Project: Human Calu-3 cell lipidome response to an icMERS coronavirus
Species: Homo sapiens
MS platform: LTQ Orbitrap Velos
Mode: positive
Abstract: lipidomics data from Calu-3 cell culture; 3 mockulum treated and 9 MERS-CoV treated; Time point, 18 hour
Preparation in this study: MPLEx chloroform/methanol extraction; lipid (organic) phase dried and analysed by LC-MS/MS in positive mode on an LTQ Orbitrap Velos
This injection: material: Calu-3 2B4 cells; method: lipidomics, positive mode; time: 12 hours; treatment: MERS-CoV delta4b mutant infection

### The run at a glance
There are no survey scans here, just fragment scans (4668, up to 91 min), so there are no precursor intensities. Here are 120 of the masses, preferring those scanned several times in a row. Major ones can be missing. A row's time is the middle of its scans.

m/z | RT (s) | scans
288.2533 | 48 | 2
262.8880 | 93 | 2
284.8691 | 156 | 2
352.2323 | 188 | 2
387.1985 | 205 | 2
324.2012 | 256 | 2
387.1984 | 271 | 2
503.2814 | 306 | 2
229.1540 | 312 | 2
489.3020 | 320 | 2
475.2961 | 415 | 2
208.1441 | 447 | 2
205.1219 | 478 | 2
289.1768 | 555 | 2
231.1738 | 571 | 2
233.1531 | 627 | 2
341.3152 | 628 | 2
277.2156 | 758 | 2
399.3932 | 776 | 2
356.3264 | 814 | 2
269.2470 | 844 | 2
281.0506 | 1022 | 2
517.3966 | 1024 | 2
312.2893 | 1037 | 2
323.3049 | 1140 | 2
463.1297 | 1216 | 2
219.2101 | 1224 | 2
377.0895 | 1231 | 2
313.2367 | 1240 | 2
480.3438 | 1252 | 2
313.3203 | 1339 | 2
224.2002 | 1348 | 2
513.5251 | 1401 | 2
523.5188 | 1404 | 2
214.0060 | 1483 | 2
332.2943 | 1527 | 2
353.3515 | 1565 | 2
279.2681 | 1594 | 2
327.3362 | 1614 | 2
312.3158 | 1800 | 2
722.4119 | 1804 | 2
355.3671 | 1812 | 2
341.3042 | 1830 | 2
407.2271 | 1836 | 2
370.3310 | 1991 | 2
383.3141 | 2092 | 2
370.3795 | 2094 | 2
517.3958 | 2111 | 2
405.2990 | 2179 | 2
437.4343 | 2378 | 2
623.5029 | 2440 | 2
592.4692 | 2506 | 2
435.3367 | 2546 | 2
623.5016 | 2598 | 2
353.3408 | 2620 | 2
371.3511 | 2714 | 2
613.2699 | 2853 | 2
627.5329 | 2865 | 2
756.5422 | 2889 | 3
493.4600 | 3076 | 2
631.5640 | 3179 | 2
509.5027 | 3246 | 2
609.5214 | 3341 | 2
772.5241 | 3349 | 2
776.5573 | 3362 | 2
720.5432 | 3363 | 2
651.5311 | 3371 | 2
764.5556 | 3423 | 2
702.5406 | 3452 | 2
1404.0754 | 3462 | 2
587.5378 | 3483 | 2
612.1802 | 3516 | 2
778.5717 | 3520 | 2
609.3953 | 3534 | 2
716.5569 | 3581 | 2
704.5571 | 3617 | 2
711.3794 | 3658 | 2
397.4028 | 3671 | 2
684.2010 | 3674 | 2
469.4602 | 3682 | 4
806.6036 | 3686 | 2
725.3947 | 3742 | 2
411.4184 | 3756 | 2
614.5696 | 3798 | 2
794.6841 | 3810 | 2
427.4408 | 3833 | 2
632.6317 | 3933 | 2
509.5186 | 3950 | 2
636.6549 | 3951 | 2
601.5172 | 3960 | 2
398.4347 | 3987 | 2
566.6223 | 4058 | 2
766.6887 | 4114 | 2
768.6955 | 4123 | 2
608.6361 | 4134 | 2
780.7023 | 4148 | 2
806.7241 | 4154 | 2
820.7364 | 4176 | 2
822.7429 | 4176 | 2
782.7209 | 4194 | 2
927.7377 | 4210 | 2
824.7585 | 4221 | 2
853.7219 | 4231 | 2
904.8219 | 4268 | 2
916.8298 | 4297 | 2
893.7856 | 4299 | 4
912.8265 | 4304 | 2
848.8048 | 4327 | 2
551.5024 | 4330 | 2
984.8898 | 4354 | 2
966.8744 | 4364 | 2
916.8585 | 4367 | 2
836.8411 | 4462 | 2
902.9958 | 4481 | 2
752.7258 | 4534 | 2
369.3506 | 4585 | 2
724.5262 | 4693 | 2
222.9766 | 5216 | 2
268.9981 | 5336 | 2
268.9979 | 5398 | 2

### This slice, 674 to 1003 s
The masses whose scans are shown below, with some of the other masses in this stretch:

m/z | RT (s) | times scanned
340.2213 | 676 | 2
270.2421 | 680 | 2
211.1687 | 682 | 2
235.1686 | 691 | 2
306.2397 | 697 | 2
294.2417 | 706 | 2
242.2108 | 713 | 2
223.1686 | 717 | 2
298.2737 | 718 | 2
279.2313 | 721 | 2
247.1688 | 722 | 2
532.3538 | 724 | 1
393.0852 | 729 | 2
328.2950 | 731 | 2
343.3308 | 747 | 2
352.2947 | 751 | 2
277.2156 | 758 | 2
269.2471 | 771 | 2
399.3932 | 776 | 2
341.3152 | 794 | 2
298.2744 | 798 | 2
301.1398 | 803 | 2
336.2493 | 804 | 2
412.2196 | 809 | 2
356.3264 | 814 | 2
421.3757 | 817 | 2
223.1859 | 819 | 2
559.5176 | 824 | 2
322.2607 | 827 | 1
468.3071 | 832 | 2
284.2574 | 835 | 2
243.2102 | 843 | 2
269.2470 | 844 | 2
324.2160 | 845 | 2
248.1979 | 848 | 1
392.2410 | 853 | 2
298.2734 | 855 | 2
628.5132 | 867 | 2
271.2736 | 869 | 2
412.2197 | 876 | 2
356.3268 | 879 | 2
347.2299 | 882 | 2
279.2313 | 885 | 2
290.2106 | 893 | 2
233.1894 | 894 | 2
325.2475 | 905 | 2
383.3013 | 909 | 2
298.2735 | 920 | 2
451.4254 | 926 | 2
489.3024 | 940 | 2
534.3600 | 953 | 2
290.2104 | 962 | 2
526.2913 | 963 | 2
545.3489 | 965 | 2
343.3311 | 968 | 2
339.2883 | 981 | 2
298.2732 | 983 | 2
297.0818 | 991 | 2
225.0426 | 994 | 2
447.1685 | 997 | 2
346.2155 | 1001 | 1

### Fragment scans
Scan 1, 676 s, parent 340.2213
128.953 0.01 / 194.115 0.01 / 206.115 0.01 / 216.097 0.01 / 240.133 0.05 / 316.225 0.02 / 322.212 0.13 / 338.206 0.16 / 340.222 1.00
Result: Precursor loses H2O to 322.212. Ranked ion formulas (unconfirmed): C17H30N3O4+, score 0.73. The first would be C17H29N3O4 as [M+H]+. Under C17H30N3O4+: fragments: 322.212 C17H28N3O3+, 240.133 C11H18N3O3+, 216.097 C8H14N3O4+.

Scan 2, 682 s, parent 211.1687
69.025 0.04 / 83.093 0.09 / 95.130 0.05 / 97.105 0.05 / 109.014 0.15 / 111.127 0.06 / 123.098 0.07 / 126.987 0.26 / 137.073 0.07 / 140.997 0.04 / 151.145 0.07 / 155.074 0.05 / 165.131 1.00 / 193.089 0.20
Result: Tentative composition C13H23O2+. This scan alone may not settle the call. Much of the strong signal is not assigned to this ion.

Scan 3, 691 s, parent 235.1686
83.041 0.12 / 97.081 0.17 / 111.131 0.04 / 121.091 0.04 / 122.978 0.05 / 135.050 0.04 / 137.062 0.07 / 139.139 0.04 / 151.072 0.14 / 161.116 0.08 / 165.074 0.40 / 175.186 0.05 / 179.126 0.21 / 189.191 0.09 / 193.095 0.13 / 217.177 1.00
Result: The ion is C15H23O2+. This scan alone may not settle the call. Much of the strong signal is not assigned to this ion.

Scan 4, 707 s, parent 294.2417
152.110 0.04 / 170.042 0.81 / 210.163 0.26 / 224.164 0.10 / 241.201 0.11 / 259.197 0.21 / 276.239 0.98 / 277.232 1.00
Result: Tentative composition C18H32NO2+. This scan alone may not settle the call. Much of the strong signal is not assigned to this ion.

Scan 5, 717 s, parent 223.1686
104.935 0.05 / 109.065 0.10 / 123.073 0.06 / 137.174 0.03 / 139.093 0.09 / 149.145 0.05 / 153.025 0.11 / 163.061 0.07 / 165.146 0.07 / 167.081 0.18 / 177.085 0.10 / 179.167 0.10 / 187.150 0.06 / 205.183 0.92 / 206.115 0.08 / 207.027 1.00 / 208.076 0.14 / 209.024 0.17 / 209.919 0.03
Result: Tentative composition C14H23O2+. This scan alone may not settle the call. Much of the strong signal is not assigned to this ion.

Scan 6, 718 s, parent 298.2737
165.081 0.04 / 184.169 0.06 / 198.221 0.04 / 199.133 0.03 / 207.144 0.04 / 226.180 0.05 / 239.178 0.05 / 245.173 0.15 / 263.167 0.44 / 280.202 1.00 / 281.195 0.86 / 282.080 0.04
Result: Tentative composition C18H36NO2+. This scan alone may not settle the call. Much of the strong signal is not assigned to this ion.

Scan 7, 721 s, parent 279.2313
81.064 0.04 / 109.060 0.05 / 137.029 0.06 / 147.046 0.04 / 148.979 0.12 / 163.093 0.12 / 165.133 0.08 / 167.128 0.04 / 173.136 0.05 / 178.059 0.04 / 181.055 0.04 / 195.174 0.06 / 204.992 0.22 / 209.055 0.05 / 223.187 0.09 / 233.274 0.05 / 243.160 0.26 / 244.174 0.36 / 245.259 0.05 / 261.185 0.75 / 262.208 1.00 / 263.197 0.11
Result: The ion is C18H31O2+. This scan alone may not settle the call. Much of the strong signal is not assigned to this ion.

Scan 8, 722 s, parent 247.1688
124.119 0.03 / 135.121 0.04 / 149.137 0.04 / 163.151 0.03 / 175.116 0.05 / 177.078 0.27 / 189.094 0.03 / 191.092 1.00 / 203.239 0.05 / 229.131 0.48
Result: The ion is C16H23O2+. This scan alone may not settle the call. Much of the strong signal is not assigned to this ion.

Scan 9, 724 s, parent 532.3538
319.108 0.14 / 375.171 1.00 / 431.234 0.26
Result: Fragment formulas: 431.234 C25H36O4P+, 375.171 C21H28O4P+, 319.108 C17H20O4P+. Best formula C31H50NO4P as [M+H]+; not identified further.

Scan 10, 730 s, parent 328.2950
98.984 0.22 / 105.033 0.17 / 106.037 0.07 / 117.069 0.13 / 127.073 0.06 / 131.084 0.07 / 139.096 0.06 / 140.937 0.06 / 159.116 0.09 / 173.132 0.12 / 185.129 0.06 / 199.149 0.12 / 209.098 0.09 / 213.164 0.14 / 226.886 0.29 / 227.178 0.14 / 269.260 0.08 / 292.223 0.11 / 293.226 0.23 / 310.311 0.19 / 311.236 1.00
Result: Tentative composition C18H38N3O2+. This scan alone may not settle the call.

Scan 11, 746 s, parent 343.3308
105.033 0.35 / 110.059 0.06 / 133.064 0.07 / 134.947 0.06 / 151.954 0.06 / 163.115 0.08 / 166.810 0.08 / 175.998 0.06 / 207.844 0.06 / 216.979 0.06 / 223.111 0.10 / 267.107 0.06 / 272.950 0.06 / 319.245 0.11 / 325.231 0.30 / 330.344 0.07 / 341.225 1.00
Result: Tentative composition C20H43N2O2+. This scan alone may not settle the call.

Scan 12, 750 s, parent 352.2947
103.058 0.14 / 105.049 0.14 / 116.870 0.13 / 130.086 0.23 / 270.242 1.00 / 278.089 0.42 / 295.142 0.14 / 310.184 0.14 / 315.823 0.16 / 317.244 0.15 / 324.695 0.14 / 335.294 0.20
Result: Assigned ions: 270.242 C16H32NO2+, 130.086 C6H12NO2+. Tentative composition C20H38N3O2+.

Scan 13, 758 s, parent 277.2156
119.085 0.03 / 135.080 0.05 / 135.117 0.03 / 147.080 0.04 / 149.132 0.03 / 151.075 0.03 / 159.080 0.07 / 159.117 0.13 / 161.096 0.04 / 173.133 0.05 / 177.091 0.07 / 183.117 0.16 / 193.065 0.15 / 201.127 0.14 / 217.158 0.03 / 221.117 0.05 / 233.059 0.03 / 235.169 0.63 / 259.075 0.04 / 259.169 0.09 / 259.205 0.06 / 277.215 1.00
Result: Precursor loses C3H6 to 235.169. Assigned product ions: 259.205 C18H27O+, 235.169 C15H23O2+, 177.091 C11H13O2+, 173.133 C13H17+, 159.117 C12H15+, 135.080 C9H11O+. Tentative composition C18H29O2+. Confidence 0.88.

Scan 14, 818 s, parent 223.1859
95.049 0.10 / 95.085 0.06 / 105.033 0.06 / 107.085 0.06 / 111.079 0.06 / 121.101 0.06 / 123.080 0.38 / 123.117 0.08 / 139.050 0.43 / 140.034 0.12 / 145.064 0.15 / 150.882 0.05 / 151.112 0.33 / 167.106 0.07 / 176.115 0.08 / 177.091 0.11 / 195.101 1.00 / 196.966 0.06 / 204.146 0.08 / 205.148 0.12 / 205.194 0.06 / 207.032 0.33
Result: No confident match or formula.

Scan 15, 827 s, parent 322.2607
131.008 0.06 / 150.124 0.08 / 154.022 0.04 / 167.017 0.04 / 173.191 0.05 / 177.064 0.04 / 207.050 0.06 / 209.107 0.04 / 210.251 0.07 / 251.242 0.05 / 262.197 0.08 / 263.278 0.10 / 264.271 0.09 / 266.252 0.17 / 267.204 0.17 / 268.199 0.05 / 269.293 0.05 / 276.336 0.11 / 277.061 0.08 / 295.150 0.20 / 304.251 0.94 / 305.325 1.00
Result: Precursor loses H2O to 304.251. Fragments with one fitting formula: 173.191 C11H25O+.

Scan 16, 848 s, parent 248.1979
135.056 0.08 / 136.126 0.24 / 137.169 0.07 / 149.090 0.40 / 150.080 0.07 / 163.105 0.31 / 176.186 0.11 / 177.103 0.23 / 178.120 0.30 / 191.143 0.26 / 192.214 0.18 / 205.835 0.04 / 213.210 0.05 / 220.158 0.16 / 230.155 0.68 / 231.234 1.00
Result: The ion is C14H27NNaO+. This ion alone may not settle the call. Much of the strong signal is not assigned to this ion.

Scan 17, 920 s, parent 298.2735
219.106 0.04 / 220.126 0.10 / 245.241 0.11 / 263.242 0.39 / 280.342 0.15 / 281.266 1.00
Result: Tentative composition C18H36NO2+. Much of the strong signal is not assigned to this ion.

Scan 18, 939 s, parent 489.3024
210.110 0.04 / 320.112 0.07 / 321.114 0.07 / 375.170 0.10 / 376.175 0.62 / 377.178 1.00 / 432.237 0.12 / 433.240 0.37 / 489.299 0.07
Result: Precursor loses C4H8 to 433.240. Tentative composition C29H44O4P+. The selected precursor is its M+2 isotope peak.

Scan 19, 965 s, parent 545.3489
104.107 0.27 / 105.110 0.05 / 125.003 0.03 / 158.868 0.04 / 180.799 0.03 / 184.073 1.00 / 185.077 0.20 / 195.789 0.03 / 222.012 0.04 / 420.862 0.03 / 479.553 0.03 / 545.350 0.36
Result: Tentative composition C31H50N2O4P+. This ion alone may not settle the call. Confidence 0.55.

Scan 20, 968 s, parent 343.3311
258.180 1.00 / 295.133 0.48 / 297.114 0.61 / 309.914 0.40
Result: Tentative composition C20H43N2O2+.

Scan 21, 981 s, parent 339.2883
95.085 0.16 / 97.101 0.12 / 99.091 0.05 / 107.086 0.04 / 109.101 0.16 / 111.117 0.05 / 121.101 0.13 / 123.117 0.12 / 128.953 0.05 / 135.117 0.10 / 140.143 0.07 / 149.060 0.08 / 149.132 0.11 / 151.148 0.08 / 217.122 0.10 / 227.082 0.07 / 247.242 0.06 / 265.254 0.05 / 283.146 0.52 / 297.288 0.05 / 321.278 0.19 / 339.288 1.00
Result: Precursor loses H2O to 321.278. Assigned product ions: 321.278 C21H37O2+, 123.117 C9H15+, 121.101 C9H13+, 109.101 C8H13+, 97.101 C7H13+, 95.085 C7H11+. The ion is C21H39O3+. Confidence 1.00.

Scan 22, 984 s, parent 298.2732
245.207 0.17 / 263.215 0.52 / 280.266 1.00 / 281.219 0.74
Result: Tentative composition C18H36NO2+. This scan alone may not settle the call. Much of the strong signal is not assigned to this ion.

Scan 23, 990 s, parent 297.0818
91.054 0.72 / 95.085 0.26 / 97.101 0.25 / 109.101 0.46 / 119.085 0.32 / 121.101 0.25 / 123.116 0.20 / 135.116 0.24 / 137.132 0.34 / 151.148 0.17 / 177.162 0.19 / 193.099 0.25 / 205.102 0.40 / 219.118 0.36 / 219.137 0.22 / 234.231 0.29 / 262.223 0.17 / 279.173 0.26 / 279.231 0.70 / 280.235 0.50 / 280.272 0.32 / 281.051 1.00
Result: Fragments with one fitting formula: 95.085 C7H11+, 91.054 C7H7+. Often a marker: 91.054 (benzyl or tropylium); isomers are possible.

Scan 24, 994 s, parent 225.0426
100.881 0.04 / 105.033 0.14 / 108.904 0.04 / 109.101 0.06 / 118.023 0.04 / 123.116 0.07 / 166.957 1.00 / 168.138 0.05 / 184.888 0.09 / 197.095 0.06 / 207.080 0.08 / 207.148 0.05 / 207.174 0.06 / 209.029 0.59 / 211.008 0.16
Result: Unknown.

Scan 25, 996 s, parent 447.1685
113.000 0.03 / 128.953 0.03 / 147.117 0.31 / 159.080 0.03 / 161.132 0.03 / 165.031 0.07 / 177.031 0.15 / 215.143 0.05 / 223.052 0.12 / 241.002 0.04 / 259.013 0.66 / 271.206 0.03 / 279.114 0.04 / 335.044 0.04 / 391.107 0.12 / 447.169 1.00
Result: Precursor loses C4H8 to 391.107. Fragments with one fitting formula: 147.117 C11H15+. Ranked ion formulas (unconfirmed): C20H33O7P2+, score 0.30.

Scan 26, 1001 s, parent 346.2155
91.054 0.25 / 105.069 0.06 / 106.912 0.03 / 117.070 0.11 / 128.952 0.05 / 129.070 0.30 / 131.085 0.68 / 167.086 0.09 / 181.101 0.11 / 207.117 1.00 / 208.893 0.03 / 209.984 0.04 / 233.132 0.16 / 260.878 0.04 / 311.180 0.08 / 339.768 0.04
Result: Fragments: 207.117 C16H15+, 131.085 C10H11+. Tentative composition C24H28NO+. Confidence 0.82.

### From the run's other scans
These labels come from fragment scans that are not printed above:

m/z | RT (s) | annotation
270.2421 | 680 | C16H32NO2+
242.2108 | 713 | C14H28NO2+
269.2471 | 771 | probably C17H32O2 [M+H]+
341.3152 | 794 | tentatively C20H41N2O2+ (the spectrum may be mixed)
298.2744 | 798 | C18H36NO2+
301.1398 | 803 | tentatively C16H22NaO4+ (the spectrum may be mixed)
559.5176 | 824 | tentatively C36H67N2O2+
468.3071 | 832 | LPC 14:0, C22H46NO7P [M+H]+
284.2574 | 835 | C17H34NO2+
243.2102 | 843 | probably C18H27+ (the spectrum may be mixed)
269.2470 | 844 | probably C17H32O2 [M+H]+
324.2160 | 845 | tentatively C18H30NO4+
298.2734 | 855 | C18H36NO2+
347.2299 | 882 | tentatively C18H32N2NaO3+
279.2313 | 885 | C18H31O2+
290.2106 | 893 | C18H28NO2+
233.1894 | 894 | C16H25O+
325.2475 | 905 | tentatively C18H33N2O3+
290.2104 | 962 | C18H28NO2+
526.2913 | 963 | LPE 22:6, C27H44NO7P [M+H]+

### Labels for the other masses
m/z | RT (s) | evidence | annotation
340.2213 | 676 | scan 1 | unassigned
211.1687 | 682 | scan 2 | tentatively C13H23O2+ (the spectrum may be mixed)
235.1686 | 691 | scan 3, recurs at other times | probably C15H23O2+ (the spectrum may be mixed) (perhaps background, or a peak's tail)
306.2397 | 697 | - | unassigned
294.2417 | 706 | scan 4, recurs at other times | tentatively C18H32NO2+ (the spectrum may be mixed) (perhaps background, or a peak's tail)
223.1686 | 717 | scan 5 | tentatively C14H23O2+ (the spectrum may be mixed)
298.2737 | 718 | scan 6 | tentatively C18H36NO2+ (the spectrum may be mixed)
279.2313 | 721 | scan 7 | probably C18H31O2+ (the spectrum may be mixed)
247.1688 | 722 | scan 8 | probably C16H23O2+ (the spectrum may be mixed)
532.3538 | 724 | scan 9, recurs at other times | probably C31H50NO4P [M+H]+ (perhaps background, or a peak's tail)
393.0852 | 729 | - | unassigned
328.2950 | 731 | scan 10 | tentatively C18H38N3O2+
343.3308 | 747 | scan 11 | tentatively C20H43N2O2+
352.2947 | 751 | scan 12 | tentatively C20H38N3O2+
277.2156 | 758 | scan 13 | tentatively C18H29O2+
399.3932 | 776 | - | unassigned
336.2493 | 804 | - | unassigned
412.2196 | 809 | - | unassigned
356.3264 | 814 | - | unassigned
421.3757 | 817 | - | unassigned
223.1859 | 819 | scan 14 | unassigned
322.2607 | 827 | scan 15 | unassigned
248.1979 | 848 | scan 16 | probably C14H27NNaO+ (the spectrum may be mixed)
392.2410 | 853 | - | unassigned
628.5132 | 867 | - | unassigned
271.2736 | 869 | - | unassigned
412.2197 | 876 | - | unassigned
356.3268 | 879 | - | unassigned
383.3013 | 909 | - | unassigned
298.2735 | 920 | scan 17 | tentatively C18H36NO2+ (the spectrum may be mixed)
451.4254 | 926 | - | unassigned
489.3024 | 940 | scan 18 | perhaps an isotope peak of C29H44O4P+
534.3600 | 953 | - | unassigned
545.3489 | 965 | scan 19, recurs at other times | tentatively C31H50N2O4P+ (perhaps background, or a peak's tail)
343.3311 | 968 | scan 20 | tentatively C20H43N2O2+
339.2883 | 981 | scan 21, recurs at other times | C21H39O3+ (perhaps background, or a peak's tail)
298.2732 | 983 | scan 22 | tentatively C18H36NO2+ (the spectrum may be mixed)
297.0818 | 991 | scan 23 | unassigned
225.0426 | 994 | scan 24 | unassigned
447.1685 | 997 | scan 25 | unassigned
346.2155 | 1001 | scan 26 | tentatively C24H28NO+